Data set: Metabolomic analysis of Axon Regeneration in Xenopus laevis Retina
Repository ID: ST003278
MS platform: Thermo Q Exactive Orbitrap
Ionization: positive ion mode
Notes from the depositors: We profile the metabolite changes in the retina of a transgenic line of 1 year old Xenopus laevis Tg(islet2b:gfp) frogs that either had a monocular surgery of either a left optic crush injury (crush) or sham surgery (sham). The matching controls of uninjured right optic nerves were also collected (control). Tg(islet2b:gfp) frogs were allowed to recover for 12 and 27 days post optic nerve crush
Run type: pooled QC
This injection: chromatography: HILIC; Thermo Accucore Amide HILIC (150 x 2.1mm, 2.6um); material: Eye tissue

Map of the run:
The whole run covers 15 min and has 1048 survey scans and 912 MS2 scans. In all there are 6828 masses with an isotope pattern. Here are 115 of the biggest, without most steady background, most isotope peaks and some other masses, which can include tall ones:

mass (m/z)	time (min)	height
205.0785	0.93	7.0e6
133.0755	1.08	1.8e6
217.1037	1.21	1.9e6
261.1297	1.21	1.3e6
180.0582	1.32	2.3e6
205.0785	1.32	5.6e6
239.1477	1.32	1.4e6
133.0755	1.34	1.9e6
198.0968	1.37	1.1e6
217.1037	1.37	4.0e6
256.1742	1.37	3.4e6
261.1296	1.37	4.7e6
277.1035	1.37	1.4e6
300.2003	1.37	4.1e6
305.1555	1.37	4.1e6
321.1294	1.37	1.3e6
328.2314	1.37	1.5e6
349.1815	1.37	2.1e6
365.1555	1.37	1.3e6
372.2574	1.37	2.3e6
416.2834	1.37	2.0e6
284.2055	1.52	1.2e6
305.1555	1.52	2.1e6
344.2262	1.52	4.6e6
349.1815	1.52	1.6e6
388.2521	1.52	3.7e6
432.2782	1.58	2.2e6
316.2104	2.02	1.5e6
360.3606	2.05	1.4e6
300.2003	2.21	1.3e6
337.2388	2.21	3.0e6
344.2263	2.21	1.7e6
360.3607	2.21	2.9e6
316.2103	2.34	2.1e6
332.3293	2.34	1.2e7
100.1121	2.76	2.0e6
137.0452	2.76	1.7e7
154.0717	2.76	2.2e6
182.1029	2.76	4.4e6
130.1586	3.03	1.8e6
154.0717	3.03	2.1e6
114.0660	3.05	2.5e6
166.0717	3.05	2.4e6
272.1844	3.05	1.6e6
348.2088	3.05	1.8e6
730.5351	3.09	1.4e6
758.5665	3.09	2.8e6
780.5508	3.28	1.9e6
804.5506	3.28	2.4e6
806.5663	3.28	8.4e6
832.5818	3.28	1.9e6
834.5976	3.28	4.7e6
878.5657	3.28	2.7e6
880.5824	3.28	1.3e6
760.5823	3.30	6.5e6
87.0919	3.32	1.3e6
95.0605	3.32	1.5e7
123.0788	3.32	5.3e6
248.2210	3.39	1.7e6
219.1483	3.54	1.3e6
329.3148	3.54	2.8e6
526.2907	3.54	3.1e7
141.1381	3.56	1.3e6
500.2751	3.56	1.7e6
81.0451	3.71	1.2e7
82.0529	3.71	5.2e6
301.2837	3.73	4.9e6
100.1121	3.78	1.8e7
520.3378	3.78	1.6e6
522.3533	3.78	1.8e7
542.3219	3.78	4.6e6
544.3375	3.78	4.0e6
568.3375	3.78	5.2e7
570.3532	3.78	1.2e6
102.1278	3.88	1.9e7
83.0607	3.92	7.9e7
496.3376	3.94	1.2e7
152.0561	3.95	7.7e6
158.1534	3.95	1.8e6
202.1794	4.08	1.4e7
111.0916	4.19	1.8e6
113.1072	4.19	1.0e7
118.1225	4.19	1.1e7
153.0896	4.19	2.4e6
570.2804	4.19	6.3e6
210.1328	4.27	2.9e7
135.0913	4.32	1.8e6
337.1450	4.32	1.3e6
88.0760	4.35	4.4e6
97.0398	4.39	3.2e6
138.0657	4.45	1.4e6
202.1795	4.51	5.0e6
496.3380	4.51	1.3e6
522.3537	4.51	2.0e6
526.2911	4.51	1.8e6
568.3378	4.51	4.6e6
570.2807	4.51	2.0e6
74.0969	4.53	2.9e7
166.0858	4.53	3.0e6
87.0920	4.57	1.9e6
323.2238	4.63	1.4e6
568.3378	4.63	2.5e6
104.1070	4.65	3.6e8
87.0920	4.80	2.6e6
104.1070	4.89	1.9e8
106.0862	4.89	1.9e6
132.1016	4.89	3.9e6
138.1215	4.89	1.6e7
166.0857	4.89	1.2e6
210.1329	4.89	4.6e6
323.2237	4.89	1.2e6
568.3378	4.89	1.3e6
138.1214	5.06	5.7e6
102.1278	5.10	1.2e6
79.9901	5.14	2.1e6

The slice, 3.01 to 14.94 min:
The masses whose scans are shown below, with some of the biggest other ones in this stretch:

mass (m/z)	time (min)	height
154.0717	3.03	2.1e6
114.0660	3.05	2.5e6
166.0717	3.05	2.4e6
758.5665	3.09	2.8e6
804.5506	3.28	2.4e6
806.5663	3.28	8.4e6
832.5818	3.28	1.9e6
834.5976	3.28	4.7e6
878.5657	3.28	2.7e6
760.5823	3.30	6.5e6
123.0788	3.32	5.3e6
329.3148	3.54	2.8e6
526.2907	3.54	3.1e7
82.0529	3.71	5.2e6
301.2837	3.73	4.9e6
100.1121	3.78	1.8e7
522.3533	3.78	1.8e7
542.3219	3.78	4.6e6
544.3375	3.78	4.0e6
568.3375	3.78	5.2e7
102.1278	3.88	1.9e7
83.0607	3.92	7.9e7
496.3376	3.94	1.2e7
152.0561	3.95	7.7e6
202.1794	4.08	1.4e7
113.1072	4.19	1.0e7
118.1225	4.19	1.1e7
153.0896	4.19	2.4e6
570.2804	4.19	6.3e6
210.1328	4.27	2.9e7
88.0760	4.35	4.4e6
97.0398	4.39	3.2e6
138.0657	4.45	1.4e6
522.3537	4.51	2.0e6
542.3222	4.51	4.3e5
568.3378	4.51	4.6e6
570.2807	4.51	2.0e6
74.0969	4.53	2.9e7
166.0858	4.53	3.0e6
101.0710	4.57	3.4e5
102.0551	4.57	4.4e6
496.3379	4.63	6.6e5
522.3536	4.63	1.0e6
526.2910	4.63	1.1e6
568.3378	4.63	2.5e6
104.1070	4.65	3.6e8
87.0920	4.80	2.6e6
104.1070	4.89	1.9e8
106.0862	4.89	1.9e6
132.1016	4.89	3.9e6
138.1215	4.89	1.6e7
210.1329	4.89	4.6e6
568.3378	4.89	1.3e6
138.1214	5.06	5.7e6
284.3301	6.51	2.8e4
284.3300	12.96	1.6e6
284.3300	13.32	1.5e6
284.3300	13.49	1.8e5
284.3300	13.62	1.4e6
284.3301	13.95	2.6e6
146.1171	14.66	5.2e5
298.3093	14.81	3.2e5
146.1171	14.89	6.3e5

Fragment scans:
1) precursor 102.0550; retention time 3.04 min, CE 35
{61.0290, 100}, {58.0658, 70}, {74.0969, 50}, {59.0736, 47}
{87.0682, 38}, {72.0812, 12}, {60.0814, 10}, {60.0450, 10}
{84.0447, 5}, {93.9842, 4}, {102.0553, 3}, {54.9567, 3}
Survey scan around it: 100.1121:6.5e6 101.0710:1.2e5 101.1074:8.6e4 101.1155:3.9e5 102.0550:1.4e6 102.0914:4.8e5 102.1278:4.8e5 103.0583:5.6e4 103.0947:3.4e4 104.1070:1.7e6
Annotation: Mass differences fit CO2 to 58.0658. Low-mass fragments fit 84.0447 C4H6NO+.

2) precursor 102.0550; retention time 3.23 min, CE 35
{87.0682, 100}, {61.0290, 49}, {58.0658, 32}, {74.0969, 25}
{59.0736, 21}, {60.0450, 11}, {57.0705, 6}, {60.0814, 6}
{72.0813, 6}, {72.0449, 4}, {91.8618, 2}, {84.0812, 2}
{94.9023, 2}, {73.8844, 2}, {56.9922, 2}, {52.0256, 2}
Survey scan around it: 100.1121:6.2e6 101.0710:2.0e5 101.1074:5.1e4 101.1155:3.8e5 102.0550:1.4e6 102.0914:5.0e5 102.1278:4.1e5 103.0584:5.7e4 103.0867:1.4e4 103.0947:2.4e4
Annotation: Mass differences fit C2H2O to 60.0450, CO2 to 58.0658.

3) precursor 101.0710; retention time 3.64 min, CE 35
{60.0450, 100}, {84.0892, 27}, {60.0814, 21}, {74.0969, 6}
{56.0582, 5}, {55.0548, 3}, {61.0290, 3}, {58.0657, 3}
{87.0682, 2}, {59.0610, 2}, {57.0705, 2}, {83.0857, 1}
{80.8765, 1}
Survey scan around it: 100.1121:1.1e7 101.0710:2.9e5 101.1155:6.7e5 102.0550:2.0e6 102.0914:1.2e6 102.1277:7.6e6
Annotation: Best ion formula, uncertain: C4H9N2O+. The spectrum may be mixed.
Peaks:
  60.0450 = C2H6NO+ loss of C2H3N

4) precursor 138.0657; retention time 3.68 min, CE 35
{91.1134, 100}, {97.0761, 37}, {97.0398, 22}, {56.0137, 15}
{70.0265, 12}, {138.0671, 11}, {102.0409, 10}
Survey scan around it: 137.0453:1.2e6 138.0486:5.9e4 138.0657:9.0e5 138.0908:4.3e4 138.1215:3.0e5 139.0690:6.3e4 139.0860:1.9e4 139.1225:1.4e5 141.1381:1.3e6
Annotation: Best ion formula, uncertain: C6H8N3O+. The call may need more than this one scan.

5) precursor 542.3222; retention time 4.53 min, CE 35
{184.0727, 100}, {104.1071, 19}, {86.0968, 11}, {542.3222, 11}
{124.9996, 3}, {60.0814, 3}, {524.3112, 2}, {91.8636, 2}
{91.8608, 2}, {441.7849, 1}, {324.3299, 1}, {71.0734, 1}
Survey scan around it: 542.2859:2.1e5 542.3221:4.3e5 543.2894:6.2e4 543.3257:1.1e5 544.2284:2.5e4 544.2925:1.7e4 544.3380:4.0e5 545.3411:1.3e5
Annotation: Fragments are those of a lysophosphatidylcholine. Mass fits LPC 20:5, C28H48NO7P, as [M+H]+. The chain is known only by its carbons and double bonds.
Peaks:
  542.3222 = precursor
  184.0727 = C5H15NO4P+
  104.1071 = C5H14NO+
  86.0968 = C5H12N+

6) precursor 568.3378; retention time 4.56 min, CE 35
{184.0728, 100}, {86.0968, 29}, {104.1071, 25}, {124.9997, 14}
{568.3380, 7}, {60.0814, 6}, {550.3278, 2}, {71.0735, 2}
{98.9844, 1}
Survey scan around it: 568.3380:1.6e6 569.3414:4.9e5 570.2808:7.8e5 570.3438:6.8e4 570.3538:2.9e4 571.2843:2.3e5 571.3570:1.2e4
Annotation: lysophosphatidylcholine; LPC 22:6; C30H50NO7P; [M+H]+. The chain is known only by its carbons and double bonds.
Peaks:
  568.3380 = precursor
  184.0728 = C5H15NO4P+
  124.9997 = C2H6O4P+
  104.1071 = C5H14NO+
  86.0968 = C5H12N+
  60.0814 = C3H10N+

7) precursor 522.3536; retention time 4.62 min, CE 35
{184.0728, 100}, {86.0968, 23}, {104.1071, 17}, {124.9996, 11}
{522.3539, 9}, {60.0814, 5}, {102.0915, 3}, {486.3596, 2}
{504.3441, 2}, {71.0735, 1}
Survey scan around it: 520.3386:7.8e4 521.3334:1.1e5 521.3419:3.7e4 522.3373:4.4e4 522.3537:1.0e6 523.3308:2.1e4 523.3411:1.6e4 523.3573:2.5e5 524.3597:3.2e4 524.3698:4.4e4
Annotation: Fragments are those of a lysophosphatidylcholine. Mass fits LPC 18:1, C26H52NO7P, as [M+H]+. The chain is known only by its carbons and double bonds.
Peaks:
  522.3539 = precursor
  184.0728 = C5H15NO4P+
  124.9996 = C2H6O4P+
  104.1071 = C5H14NO+
  86.0968 = C5H12N+
  60.0814 = C3H10N+

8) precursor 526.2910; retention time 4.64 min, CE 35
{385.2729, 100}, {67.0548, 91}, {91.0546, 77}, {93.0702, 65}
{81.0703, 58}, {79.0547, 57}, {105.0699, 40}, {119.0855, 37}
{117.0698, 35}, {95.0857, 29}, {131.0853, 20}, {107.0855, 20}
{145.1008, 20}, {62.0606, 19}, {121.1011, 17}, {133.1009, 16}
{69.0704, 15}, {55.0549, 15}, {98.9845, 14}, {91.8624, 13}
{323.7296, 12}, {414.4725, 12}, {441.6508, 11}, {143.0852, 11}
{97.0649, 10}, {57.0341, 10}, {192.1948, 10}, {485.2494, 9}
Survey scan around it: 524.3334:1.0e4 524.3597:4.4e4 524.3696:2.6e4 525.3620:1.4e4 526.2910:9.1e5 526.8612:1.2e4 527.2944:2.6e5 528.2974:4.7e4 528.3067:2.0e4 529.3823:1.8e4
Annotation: LPE 22:6, C27H44NO7P, [M+H]+; lysophosphatidylethanolamine by its class-specific fragments. Double-bond position and branching are not determined.
Peaks:
  385.2729 = C25H37O3+ loss of C2H8NO4P
  145.1008 = C11H13+
  143.0852 = C11H11+
  133.1009 = C10H13+
  131.0853 = C10H11+
  121.1011 = C9H13+
  119.0855 = C9H11+
  117.0698 = C9H9+
  107.0855 = C8H11+
  105.0699 = C8H9+
  98.9845 = H4O4P+
  97.0649 = C6H9O+
  95.0857 = C7H11+
  93.0702 = C7H9+
  91.0546 = C7H7+
  81.0703 = C6H9+
  79.0547 = C6H7+
  69.0704 = C5H9+
  67.0548 = C5H7+
  62.0606 = C2H8NO+
  57.0341 = C3H5O+
  55.0549 = C4H7+

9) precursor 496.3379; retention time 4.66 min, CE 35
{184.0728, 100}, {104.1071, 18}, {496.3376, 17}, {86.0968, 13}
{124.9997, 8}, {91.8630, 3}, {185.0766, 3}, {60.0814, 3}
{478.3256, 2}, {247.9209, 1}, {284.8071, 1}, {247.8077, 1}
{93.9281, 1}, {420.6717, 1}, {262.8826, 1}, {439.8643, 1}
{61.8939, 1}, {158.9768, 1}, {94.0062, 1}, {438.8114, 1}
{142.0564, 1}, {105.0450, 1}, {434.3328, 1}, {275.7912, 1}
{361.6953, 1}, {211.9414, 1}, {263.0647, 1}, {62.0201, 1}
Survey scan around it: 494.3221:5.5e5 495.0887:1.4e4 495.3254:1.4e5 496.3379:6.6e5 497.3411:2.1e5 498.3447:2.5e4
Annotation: Level 3: LPC 16:0 | C24H50NO7P | [M+H]+.
Peaks:
  496.3376 = precursor
  184.0728 = C5H15NO4P+
  124.9997 = C2H6O4P+
  104.1071 = C5H14NO+
  86.0968 = C5H12N+

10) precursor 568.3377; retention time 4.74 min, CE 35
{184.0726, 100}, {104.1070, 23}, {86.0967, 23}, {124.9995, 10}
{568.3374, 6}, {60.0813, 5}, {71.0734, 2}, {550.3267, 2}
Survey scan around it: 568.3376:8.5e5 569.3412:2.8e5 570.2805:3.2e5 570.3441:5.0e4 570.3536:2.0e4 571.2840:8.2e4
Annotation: LPC 22:6, C30H50NO7P, [M+H]+; lysophosphatidylcholine by its class-specific fragments. The chain is known only by its carbons and double bonds.
Peaks:
  568.3374 = precursor
  184.0726 = C5H15NO4P+
  124.9995 = C2H6O4P+
  104.1070 = C5H14NO+
  86.0967 = C5H12N+
  60.0813 = C3H10N+

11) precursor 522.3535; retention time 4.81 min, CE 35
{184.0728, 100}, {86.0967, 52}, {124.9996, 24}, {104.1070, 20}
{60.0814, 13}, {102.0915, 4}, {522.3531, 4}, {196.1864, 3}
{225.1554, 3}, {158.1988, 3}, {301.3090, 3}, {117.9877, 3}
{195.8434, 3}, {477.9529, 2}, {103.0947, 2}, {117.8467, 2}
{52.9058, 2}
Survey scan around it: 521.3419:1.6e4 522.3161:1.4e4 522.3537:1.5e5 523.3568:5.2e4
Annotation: Level 3: LPC 18:1 | C26H52NO7P | [M+H]+.
Peaks:
  522.3531 = precursor
  184.0728 = C5H15NO4P+
  124.9996 = C2H6O4P+
  104.1070 = C5H14NO+
  86.0967 = C5H12N+
  60.0814 = C3H10N+

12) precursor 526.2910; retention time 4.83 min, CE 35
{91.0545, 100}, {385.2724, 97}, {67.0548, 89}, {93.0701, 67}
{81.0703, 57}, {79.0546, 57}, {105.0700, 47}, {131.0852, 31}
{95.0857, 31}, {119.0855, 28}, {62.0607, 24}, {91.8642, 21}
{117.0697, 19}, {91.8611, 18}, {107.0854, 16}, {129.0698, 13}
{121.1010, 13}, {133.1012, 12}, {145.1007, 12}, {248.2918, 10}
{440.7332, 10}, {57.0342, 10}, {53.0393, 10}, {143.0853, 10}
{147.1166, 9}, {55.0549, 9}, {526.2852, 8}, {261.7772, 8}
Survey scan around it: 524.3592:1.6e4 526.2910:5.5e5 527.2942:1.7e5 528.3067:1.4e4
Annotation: Lipid: LPE 22:6 (C27H44NO7P, [M+H]+).
Peaks:
  385.2724 = C25H37O3+ loss of C2H8NO4P
  147.1166 = C11H15+
  145.1007 = C11H13+
  143.0853 = C11H11+
  133.1012 = C10H13+
  131.0852 = C10H11+
  129.0698 = C10H9+
  121.1010 = C9H13+
  119.0855 = C9H11+
  117.0697 = C9H9+
  107.0854 = C8H11+
  105.0700 = C8H9+
  95.0857 = C7H11+
  93.0701 = C7H9+
  91.0545 = C7H7+
  81.0703 = C6H9+
  79.0546 = C6H7+
  67.0548 = C5H7+
  62.0607 = C2H8NO+
  57.0342 = C3H5O+
  55.0549 = C4H7+
  53.0393 = C4H5+

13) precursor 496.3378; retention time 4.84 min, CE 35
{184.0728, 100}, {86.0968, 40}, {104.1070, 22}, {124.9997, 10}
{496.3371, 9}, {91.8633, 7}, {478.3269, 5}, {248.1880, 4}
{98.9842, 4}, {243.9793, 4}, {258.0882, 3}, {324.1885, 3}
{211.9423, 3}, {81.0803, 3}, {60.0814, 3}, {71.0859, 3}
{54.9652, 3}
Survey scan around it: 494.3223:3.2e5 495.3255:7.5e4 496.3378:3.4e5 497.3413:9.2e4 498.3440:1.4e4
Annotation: Fragments are those of a lysophosphatidylcholine. Mass fits LPC 16:0, C24H50NO7P, as [M+H]+.
Peaks:
  496.3371 = precursor
  184.0728 = C5H15NO4P+
  124.9997 = C2H6O4P+
  104.1070 = C5H14NO+
  86.0968 = C5H12N+

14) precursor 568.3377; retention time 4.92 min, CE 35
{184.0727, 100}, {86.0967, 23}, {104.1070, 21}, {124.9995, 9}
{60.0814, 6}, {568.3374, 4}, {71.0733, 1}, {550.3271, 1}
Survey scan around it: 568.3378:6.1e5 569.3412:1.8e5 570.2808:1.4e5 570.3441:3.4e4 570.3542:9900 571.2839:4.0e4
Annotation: lysophosphatidylcholine; LPC 22:6; C30H50NO7P; [M+H]+.
Peaks:
  568.3374 = precursor
  184.0727 = C5H15NO4P+
  124.9995 = C2H6O4P+
  104.1070 = C5H14NO+
  86.0967 = C5H12N+
  60.0814 = C3H10N+

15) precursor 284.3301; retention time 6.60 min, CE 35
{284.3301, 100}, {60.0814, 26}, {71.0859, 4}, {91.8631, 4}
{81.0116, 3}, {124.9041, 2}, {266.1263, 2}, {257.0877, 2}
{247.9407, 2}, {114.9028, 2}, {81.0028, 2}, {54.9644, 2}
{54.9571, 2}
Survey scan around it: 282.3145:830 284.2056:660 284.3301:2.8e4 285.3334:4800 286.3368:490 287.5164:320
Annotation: The ion is C19H42N+.
Peaks:
  284.3301 = precursor
  71.0859 = C5H11+
  60.0814 = C3H10N+

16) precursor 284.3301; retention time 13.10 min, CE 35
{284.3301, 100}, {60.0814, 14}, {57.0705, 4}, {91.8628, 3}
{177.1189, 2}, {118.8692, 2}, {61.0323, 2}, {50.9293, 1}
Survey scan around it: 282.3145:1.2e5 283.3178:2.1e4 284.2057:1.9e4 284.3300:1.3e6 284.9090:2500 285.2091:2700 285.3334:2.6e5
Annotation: The ion is C19H42N+.
Peaks:
  284.3301 = precursor
  60.0814 = C3H10N+
  57.0705 = C4H9+

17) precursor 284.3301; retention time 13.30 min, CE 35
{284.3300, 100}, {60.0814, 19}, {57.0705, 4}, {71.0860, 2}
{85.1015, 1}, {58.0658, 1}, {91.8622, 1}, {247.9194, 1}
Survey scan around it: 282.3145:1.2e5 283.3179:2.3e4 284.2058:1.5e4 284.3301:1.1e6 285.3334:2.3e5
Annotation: C19H42N+; most likely C19H42N as [M]+. No structure assigned.
Peaks:
  284.3300 = precursor
  85.1015 = C6H13+ loss of C13H29N
  71.0860 = C5H11+
  60.0814 = C3H10N+
  58.0658 = C3H8N+
  57.0705 = C4H9+

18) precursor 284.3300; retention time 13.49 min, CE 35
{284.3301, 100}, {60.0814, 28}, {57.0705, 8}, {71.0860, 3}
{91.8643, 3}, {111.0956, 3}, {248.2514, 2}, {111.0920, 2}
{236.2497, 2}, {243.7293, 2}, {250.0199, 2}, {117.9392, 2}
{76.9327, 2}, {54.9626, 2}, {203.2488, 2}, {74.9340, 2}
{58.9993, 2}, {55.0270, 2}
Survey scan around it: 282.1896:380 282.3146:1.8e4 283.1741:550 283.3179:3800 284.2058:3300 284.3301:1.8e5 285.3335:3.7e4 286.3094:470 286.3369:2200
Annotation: The ion is C19H42N+.
Peaks:
  284.3301 = precursor
  71.0860 = C5H11+
  60.0814 = C3H10N+
  57.0705 = C4H9+

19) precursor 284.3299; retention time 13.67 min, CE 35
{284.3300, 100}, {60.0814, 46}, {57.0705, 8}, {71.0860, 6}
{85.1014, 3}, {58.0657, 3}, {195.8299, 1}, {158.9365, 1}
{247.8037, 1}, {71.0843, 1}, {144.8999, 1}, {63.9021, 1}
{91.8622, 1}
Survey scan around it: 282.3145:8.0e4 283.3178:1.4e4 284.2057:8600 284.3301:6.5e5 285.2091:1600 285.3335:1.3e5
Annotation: C19H42N+; most likely C19H42N as [M]+. No structure assigned. Class: Organonitrogen compounds.
Peaks:
  284.3300 = precursor
  85.1014 = C6H13+ loss of C13H29N
  71.0860 = C5H11+
  60.0814 = C3H10N+
  58.0657 = C3H8N+
  57.0705 = C4H9+

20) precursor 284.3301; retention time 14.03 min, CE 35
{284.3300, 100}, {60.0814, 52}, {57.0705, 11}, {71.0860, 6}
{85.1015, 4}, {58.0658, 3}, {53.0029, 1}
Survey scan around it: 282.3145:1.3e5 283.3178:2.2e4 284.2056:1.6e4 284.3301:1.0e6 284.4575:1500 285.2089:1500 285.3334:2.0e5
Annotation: C19H42N+; most likely C19H42N as [M]+. No structure assigned. Class: Organonitrogen compounds.
Peaks:
  284.3300 = precursor
  85.1015 = C6H13+ loss of C13H29N
  71.0860 = C5H11+
  60.0814 = C3H10N+
  58.0658 = C3H8N+
  57.0705 = C4H9+

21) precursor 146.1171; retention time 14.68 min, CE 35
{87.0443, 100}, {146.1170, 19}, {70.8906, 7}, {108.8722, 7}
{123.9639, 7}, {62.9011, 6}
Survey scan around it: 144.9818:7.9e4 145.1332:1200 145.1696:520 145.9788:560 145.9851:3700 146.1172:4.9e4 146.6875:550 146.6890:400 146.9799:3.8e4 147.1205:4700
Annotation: The ion is C7H16NO2+.
Peaks:
  146.1170 = precursor
  87.0443 = C4H7O2+ loss of C3H9N

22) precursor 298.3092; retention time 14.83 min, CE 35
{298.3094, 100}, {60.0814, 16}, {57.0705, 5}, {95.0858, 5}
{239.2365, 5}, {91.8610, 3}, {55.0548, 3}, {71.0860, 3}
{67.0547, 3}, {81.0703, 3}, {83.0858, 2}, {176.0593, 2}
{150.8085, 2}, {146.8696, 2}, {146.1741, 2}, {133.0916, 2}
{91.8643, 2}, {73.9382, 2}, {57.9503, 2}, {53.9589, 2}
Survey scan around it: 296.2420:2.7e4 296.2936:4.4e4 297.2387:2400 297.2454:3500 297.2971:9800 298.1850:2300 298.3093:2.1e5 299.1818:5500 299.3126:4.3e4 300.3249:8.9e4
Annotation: The ion is C19H40NO+.
Peaks:
  298.3094 = precursor
  239.2365 = C16H31O+ loss of C3H9N
  95.0858 = C7H11+
  83.0858 = C6H11+
  81.0703 = C6H9+
  71.0860 = C5H11+
  67.0547 = C5H7+
  60.0814 = C3H10N+
  57.0705 = C4H9+
  55.0548 = C4H7+

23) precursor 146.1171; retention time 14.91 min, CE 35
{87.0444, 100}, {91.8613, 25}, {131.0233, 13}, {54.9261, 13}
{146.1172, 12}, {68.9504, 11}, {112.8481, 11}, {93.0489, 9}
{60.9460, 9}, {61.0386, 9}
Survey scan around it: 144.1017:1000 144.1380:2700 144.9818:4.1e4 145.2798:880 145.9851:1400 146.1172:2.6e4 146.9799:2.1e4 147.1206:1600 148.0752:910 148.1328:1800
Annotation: The ion is C7H16NO2+.
Peaks:
  146.1172 = precursor
  87.0444 = C4H7O2+ loss of C3H9N

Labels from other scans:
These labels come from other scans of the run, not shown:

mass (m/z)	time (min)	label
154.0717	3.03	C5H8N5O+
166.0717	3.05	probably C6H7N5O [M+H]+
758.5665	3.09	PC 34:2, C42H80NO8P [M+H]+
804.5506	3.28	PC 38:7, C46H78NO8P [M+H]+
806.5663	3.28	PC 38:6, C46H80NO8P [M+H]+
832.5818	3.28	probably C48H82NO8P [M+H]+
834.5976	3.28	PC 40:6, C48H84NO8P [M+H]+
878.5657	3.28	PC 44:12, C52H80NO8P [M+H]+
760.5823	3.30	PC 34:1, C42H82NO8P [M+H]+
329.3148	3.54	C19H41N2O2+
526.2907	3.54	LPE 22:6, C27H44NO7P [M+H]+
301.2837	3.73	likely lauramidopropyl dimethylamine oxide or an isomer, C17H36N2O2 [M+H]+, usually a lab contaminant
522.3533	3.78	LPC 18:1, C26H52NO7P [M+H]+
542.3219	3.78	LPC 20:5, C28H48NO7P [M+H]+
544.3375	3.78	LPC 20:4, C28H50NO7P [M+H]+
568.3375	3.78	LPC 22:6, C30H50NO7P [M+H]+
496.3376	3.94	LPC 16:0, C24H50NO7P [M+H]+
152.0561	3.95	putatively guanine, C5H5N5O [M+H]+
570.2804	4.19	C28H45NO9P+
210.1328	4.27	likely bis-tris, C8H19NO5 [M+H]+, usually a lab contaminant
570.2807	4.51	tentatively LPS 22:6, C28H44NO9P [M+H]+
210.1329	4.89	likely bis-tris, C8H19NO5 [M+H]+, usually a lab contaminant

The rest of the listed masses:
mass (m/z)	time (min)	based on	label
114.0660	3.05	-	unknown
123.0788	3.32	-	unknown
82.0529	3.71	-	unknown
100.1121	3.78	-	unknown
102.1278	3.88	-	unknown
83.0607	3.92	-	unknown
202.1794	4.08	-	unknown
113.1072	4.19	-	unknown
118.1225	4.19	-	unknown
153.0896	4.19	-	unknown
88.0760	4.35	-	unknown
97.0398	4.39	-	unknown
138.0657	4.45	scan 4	tentatively C6H8N3O+
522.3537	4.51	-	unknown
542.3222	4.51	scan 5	LPC 20:5, C28H48NO7P [M+H]+
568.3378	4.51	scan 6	LPC 22:6, C30H50NO7P [M+H]+
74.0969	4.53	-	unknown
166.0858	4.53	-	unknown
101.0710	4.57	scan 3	tentatively C4H9N2O+ (the spectrum may be mixed)
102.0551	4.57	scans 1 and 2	unknown
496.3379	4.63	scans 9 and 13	LPC 16:0, C24H50NO7P [M+H]+
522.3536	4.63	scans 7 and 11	LPC 18:1, C26H52NO7P [M+H]+
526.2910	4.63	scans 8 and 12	LPE 22:6, C27H44NO7P [M+H]+
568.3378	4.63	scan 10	LPC 22:6, C30H50NO7P [M+H]+
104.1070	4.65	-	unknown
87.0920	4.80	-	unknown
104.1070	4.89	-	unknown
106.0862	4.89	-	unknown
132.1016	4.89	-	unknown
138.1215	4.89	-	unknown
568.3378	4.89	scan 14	LPC 22:6, C30H50NO7P [M+H]+
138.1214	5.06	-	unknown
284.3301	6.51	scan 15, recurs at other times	C19H42N+ (perhaps background, or a peak's tail)
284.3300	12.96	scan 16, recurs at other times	C19H42N+ (perhaps background, or a peak's tail)
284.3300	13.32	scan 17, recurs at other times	probably C19H42N [M]+ (perhaps background, or a peak's tail)
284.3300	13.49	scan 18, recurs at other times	C19H42N+ (perhaps background, or a peak's tail)
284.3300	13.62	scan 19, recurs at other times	probably C19H42N [M]+ (perhaps background, or a peak's tail)
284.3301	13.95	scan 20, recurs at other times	probably C19H42N [M]+ (perhaps background, or a peak's tail)
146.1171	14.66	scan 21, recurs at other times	C7H16NO2+ (perhaps background, or a peak's tail)
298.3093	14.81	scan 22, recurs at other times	C19H40NO+ (perhaps background, or a peak's tail)
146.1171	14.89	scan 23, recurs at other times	C7H16NO2+ (perhaps background, or a peak's tail)